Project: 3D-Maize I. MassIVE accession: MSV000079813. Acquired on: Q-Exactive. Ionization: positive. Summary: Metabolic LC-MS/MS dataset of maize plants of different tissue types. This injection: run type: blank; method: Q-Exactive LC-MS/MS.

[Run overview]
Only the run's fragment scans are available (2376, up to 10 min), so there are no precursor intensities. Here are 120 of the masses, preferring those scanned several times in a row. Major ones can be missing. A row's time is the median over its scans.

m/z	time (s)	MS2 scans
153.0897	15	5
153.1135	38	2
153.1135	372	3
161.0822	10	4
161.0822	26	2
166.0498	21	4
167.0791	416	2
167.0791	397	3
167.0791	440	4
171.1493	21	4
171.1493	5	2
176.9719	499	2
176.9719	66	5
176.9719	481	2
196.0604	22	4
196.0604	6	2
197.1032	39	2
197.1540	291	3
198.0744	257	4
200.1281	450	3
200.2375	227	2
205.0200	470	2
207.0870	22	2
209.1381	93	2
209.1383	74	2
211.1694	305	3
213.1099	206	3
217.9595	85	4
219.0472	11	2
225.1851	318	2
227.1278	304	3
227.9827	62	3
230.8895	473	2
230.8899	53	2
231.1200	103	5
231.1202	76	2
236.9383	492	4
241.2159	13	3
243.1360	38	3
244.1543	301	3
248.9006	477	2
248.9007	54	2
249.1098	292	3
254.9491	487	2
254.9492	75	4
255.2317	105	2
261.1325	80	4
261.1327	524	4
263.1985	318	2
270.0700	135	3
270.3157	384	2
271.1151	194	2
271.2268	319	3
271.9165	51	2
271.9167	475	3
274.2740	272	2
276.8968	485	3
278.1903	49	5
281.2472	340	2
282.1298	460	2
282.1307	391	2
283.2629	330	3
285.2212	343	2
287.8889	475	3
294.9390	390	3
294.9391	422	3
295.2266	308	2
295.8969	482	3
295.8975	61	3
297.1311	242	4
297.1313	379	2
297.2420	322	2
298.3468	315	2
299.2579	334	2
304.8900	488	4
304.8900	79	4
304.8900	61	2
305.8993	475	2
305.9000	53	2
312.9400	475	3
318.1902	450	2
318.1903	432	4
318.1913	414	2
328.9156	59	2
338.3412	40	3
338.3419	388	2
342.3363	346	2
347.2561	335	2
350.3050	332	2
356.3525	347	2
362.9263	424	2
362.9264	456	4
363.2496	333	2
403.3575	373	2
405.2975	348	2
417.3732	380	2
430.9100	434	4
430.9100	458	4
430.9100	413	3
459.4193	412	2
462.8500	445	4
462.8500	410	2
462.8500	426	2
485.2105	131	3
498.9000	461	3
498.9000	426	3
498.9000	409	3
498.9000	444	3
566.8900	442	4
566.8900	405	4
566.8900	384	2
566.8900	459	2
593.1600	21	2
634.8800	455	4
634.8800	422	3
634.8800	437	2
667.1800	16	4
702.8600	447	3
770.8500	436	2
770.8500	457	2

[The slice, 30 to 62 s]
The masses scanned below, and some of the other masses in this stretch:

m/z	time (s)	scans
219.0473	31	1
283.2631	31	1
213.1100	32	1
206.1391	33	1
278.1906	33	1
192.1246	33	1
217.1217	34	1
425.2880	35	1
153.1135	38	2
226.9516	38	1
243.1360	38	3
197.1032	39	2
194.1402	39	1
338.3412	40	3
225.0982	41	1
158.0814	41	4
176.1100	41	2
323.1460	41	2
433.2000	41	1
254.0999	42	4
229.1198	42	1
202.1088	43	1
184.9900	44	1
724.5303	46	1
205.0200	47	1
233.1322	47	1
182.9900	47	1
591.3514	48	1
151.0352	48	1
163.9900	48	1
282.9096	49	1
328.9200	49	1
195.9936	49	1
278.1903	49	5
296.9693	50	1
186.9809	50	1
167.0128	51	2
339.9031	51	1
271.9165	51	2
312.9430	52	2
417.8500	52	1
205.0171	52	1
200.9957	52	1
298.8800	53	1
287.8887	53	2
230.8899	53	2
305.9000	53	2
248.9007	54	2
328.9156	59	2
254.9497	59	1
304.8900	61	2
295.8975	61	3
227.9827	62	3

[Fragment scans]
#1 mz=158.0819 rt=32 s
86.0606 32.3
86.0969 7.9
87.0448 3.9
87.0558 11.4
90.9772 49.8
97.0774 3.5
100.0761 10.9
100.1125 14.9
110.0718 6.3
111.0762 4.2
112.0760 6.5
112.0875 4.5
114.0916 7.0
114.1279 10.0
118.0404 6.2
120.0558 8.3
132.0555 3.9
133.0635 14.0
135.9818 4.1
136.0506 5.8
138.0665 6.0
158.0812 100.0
Losses from the precursor: CO2 to 114.0916, CH2O2 to 112.0760. Small ions: 110.0718 C5H8N3+, 100.0761 C5H10NO+, 87.0558 C3H7N2O+, 86.0969 C5H12N+, 86.0606 C4H8NO+.

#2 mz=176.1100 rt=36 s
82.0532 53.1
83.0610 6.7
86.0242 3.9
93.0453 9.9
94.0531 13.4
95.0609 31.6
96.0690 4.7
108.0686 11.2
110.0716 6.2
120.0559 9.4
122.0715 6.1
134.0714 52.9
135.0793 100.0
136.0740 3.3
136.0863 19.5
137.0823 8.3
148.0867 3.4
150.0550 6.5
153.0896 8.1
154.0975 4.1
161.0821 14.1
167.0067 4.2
Not annotated.

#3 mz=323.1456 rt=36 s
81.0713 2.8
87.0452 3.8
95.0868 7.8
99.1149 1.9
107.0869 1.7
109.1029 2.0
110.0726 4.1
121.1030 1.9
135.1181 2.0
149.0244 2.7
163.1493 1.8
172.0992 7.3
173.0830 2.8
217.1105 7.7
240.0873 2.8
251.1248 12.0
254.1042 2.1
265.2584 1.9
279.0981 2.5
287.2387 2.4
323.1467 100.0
Small ions: 173.0830 C9H9N4+, 135.1181 C10H15+, 87.0452 C4H7O2+.

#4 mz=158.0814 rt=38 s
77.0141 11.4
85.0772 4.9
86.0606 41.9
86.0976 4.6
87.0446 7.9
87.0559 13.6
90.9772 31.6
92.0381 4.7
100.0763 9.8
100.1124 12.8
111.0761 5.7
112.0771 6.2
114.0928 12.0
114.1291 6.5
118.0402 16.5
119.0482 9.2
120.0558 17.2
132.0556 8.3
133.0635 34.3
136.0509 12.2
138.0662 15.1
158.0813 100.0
Losses from the precursor: CO2 to 114.0928, CH2O2 to 112.0771. Tentative composition C7H12NO3+. This scan alone may not settle the call.

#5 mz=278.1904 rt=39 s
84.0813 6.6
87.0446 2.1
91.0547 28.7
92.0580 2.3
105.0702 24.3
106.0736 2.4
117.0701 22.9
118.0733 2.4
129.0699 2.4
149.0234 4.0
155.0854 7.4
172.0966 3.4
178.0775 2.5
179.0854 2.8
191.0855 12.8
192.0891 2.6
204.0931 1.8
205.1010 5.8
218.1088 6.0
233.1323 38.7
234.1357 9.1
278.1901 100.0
Small ions: 129.0699 C10H9+, 117.0701 C9H9+, 105.0702 C8H9+, 91.0547 C7H7+, 84.0813 C5H10N+.

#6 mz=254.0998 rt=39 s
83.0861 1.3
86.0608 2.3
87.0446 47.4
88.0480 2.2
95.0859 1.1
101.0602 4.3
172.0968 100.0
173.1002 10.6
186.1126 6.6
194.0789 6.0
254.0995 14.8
[M+Na]+ of C10H17NO5; best candidate, uncertain: 2-[acetyl(2-acetyloxyethyl)amino]ethyl acetate, CC(=O)OCCN(CCOC(C)=O)C(C)=O. (p = 0.65).
Structure candidates for C10H17NO5 [M+Na]+, most likely first:
2-[acetyl(2-acetyloxyethyl)amino]ethyl acetate, CC(=O)OCCN(CCOC(C)=O)C(C)=O 65%
not listed 35%

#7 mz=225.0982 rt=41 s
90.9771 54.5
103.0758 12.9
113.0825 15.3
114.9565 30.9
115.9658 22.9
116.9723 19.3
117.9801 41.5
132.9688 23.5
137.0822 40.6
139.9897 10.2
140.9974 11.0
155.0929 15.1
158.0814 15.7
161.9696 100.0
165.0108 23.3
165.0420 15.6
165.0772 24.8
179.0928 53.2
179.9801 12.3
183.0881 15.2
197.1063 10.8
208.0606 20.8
Losses from the precursor: C2H2O to 183.0881, CH2O2 to 179.0928, C2H4O2 to 165.0772. Tentative composition C9H13N4O3+. The call may need more than this one scan. Much of the strong signal is not assigned to this ion.

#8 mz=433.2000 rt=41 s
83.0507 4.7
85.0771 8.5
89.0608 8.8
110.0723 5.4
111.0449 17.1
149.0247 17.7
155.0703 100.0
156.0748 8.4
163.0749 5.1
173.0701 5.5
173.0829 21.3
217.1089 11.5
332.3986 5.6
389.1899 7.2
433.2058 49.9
Small ions: 173.0829 C9H9N4+, 111.0449 C6H7O2+, 89.0608 C4H9O2+, 85.0771 C4H9N2+.

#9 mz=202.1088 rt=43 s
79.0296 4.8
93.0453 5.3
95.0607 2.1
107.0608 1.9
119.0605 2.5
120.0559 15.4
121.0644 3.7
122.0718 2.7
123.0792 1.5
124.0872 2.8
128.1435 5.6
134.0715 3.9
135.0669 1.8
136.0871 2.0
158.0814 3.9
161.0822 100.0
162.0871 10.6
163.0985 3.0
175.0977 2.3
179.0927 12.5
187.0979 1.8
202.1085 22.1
Composition C10H12N5+; not identified further. (p = 0.99)

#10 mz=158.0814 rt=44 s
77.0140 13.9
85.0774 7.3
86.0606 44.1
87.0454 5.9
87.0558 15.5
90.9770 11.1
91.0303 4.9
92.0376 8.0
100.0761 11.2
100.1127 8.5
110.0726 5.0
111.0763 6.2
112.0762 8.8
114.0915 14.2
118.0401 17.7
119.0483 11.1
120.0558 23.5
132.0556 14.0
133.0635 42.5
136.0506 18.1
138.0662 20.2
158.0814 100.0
Losses from the precursor: CO2 to 114.0915, CH2O2 to 112.0762. Fragment formulas: 114.0915 C6H12NO+, 86.0606 C4H8NO+. Tentative composition C7H12NO3+.

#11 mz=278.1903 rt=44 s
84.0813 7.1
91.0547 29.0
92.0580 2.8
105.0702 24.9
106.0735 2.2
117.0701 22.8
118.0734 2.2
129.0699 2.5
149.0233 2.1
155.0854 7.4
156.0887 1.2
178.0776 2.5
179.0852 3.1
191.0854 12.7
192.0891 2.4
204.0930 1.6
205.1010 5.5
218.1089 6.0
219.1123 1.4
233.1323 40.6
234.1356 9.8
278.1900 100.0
Tentative composition C20H24N+. The call may need more than this one scan. (p = 0.53)

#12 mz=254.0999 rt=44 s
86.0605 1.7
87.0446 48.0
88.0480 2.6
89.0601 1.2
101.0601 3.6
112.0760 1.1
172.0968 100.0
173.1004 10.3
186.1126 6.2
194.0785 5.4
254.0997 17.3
[M+Na]+ of C10H17NO5; best candidate, uncertain: 2-[acetyl(2-acetyloxyethyl)amino]ethyl acetate, CC(=O)OCCN(CCOC(C)=O)C(C)=O. (p = 0.65). Likely class: Carboxylic acids and derivatives.
Structure candidates for C10H17NO5 [M+Na]+, most likely first:
2-[acetyl(2-acetyloxyethyl)amino]ethyl acetate, CC(=O)OCCN(CCOC(C)=O)C(C)=O 65%
not listed 35%

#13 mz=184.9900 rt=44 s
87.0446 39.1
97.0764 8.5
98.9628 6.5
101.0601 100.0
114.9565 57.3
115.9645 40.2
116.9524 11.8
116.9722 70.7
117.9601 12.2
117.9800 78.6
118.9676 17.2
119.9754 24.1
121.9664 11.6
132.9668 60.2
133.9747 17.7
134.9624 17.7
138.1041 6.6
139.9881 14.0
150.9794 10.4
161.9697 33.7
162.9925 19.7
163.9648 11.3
Likely inorganic or metal-containing ion. (p = 0.80)

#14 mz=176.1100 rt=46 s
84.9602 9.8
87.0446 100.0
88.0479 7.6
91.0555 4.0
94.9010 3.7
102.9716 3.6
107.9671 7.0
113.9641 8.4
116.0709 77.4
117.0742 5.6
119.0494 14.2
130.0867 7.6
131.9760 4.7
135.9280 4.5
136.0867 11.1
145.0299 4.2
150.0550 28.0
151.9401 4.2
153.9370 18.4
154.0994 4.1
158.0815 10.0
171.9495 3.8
Not annotated.

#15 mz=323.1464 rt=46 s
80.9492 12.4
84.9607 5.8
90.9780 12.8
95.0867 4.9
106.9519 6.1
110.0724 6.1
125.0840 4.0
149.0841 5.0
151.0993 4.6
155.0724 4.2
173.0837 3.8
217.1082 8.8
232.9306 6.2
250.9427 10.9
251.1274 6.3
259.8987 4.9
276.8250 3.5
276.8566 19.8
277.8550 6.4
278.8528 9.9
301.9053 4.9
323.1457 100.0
Small ions: 95.0867 C7H11+.

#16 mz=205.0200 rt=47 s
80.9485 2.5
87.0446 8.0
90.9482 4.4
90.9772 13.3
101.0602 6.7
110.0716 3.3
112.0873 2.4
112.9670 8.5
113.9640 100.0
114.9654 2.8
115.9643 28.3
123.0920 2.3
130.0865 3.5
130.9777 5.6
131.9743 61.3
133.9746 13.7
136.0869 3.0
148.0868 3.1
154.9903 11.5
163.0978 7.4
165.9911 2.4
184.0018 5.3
Likely inorganic or metal-containing ion. (p = 0.80)

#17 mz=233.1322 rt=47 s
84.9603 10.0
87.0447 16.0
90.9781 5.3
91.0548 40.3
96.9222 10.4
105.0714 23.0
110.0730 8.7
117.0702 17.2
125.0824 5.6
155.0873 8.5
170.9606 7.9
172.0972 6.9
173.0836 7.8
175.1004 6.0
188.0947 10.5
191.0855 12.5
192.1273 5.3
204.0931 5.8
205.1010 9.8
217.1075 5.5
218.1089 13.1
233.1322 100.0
Losses from the precursor: C2H4 to 205.1010, C3H6 to 191.0855. Tentative composition C18H17+. The call may need more than this one scan.

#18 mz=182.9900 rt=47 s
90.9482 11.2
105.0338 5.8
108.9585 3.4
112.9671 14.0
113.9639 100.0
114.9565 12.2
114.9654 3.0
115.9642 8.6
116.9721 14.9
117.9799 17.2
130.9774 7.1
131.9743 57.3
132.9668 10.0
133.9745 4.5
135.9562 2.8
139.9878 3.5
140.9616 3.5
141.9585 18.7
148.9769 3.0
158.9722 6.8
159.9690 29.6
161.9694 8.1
Likely inorganic or metal-containing ion. (p = 0.80)

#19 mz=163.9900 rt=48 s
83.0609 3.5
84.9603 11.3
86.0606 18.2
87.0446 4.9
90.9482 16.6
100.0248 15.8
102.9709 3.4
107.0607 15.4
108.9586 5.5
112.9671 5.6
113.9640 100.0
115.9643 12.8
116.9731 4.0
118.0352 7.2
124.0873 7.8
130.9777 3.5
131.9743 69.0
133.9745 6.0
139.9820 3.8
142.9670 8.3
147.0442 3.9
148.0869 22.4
Likely inorganic or metal-containing ion. (p = 0.80)

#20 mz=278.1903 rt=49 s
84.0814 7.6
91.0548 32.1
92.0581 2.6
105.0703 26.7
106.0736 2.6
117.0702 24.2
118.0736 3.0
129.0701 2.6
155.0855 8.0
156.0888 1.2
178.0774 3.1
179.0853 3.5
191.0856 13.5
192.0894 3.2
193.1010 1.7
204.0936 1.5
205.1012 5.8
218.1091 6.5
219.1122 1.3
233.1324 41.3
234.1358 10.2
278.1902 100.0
Losses from the precursor: C2H7N to 233.1324. Composition C20H24N+; not identified further. (p = 1.00)

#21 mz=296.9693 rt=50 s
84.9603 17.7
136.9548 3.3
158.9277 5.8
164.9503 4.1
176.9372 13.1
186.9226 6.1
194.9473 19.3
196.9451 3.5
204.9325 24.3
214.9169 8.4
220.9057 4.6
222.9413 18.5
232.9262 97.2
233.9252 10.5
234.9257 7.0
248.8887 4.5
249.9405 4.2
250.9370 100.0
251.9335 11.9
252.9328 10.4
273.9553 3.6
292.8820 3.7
Likely inorganic or metal-containing ion. (p = 0.80)

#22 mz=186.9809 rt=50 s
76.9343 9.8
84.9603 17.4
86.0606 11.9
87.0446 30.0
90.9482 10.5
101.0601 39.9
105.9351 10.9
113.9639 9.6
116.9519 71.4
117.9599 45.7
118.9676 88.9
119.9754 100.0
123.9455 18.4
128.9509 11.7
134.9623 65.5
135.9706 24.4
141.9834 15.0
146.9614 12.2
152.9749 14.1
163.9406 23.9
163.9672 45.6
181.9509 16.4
Likely inorganic or metal-containing ion. (p = 0.80)

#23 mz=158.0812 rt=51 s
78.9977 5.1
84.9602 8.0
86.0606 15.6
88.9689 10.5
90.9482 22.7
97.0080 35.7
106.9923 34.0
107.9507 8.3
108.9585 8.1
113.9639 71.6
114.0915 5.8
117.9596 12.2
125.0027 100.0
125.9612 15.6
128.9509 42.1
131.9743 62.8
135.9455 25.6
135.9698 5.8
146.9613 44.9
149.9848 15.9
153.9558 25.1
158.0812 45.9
Likely inorganic or metal-containing ion. (p = 0.80)

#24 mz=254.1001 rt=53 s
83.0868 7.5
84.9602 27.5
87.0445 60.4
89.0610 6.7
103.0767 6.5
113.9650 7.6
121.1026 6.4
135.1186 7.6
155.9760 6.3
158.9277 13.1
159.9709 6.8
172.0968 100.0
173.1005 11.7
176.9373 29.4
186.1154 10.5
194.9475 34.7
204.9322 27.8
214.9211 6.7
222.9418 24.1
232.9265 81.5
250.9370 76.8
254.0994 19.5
Tentative composition C10H17NNaO5+. This scan alone may not settle the call. Much of the strong signal is not assigned to this ion.

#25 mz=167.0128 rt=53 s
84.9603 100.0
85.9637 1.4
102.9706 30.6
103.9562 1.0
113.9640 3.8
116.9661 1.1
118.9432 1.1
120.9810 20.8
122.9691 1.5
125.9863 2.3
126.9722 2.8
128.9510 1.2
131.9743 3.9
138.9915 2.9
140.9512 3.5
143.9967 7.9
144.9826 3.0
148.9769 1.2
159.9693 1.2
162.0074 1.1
Likely inorganic or metal-containing ion. (p = 0.80)

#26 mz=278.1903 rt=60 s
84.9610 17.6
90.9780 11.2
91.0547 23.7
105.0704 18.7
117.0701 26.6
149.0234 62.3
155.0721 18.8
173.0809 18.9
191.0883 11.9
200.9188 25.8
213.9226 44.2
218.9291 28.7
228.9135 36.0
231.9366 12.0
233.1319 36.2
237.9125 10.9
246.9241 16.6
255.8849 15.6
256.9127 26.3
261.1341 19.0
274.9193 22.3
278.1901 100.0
Assigned ions: 117.0701 C9H9+, 105.0704 C8H9+, 91.0547 C7H7+. Composition C20H24N+; not identified further. Much of the strong signal is not assigned to this ion.

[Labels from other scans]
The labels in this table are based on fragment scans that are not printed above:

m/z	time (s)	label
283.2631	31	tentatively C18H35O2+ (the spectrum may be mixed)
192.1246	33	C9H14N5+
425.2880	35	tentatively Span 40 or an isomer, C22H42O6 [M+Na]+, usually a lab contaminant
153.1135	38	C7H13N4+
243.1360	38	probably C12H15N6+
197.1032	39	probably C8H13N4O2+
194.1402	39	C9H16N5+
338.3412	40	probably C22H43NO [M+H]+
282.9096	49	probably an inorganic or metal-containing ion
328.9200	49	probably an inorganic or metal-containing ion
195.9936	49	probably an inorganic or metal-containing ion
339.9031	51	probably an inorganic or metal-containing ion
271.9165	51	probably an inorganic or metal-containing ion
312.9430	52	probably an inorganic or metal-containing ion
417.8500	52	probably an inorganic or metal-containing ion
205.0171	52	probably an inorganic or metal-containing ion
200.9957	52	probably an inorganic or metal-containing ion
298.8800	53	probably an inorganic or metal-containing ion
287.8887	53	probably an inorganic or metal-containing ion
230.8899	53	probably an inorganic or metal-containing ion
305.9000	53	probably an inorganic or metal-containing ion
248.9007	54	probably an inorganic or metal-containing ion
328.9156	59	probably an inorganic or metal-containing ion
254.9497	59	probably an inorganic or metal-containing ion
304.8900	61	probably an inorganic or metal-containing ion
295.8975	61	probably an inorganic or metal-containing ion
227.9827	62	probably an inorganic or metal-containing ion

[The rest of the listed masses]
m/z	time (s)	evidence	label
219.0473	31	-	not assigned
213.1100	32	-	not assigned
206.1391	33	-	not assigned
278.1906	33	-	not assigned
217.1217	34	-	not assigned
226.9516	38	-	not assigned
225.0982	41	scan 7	tentatively C9H13N4O3+ (the spectrum may be mixed)
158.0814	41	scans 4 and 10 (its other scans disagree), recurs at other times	tentatively C7H12NO3+ (perhaps background, or a peak's tail)
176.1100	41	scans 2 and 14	not assigned
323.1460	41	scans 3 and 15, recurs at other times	not assigned (perhaps background, or a peak's tail)
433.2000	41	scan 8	not assigned
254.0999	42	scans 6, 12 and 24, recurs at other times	tentatively 2-[acetyl(2-acetyloxyethyl)amino]ethyl acetate, C10H17NO5 [M+Na]+, usually a lab contaminant (perhaps background, or a peak's tail)
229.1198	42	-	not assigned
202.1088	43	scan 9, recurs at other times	C10H12N5+ (perhaps background, or a peak's tail)
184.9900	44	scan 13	probably an inorganic or metal-containing ion
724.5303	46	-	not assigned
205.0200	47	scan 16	probably an inorganic or metal-containing ion
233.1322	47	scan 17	tentatively C18H17+
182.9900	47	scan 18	probably an inorganic or metal-containing ion
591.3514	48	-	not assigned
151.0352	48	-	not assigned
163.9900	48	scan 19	probably an inorganic or metal-containing ion
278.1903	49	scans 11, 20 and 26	tentatively C20H24N+
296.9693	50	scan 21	probably an inorganic or metal-containing ion
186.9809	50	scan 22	probably an inorganic or metal-containing ion
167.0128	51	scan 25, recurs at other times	probably an inorganic or metal-containing ion (perhaps background, or a peak's tail)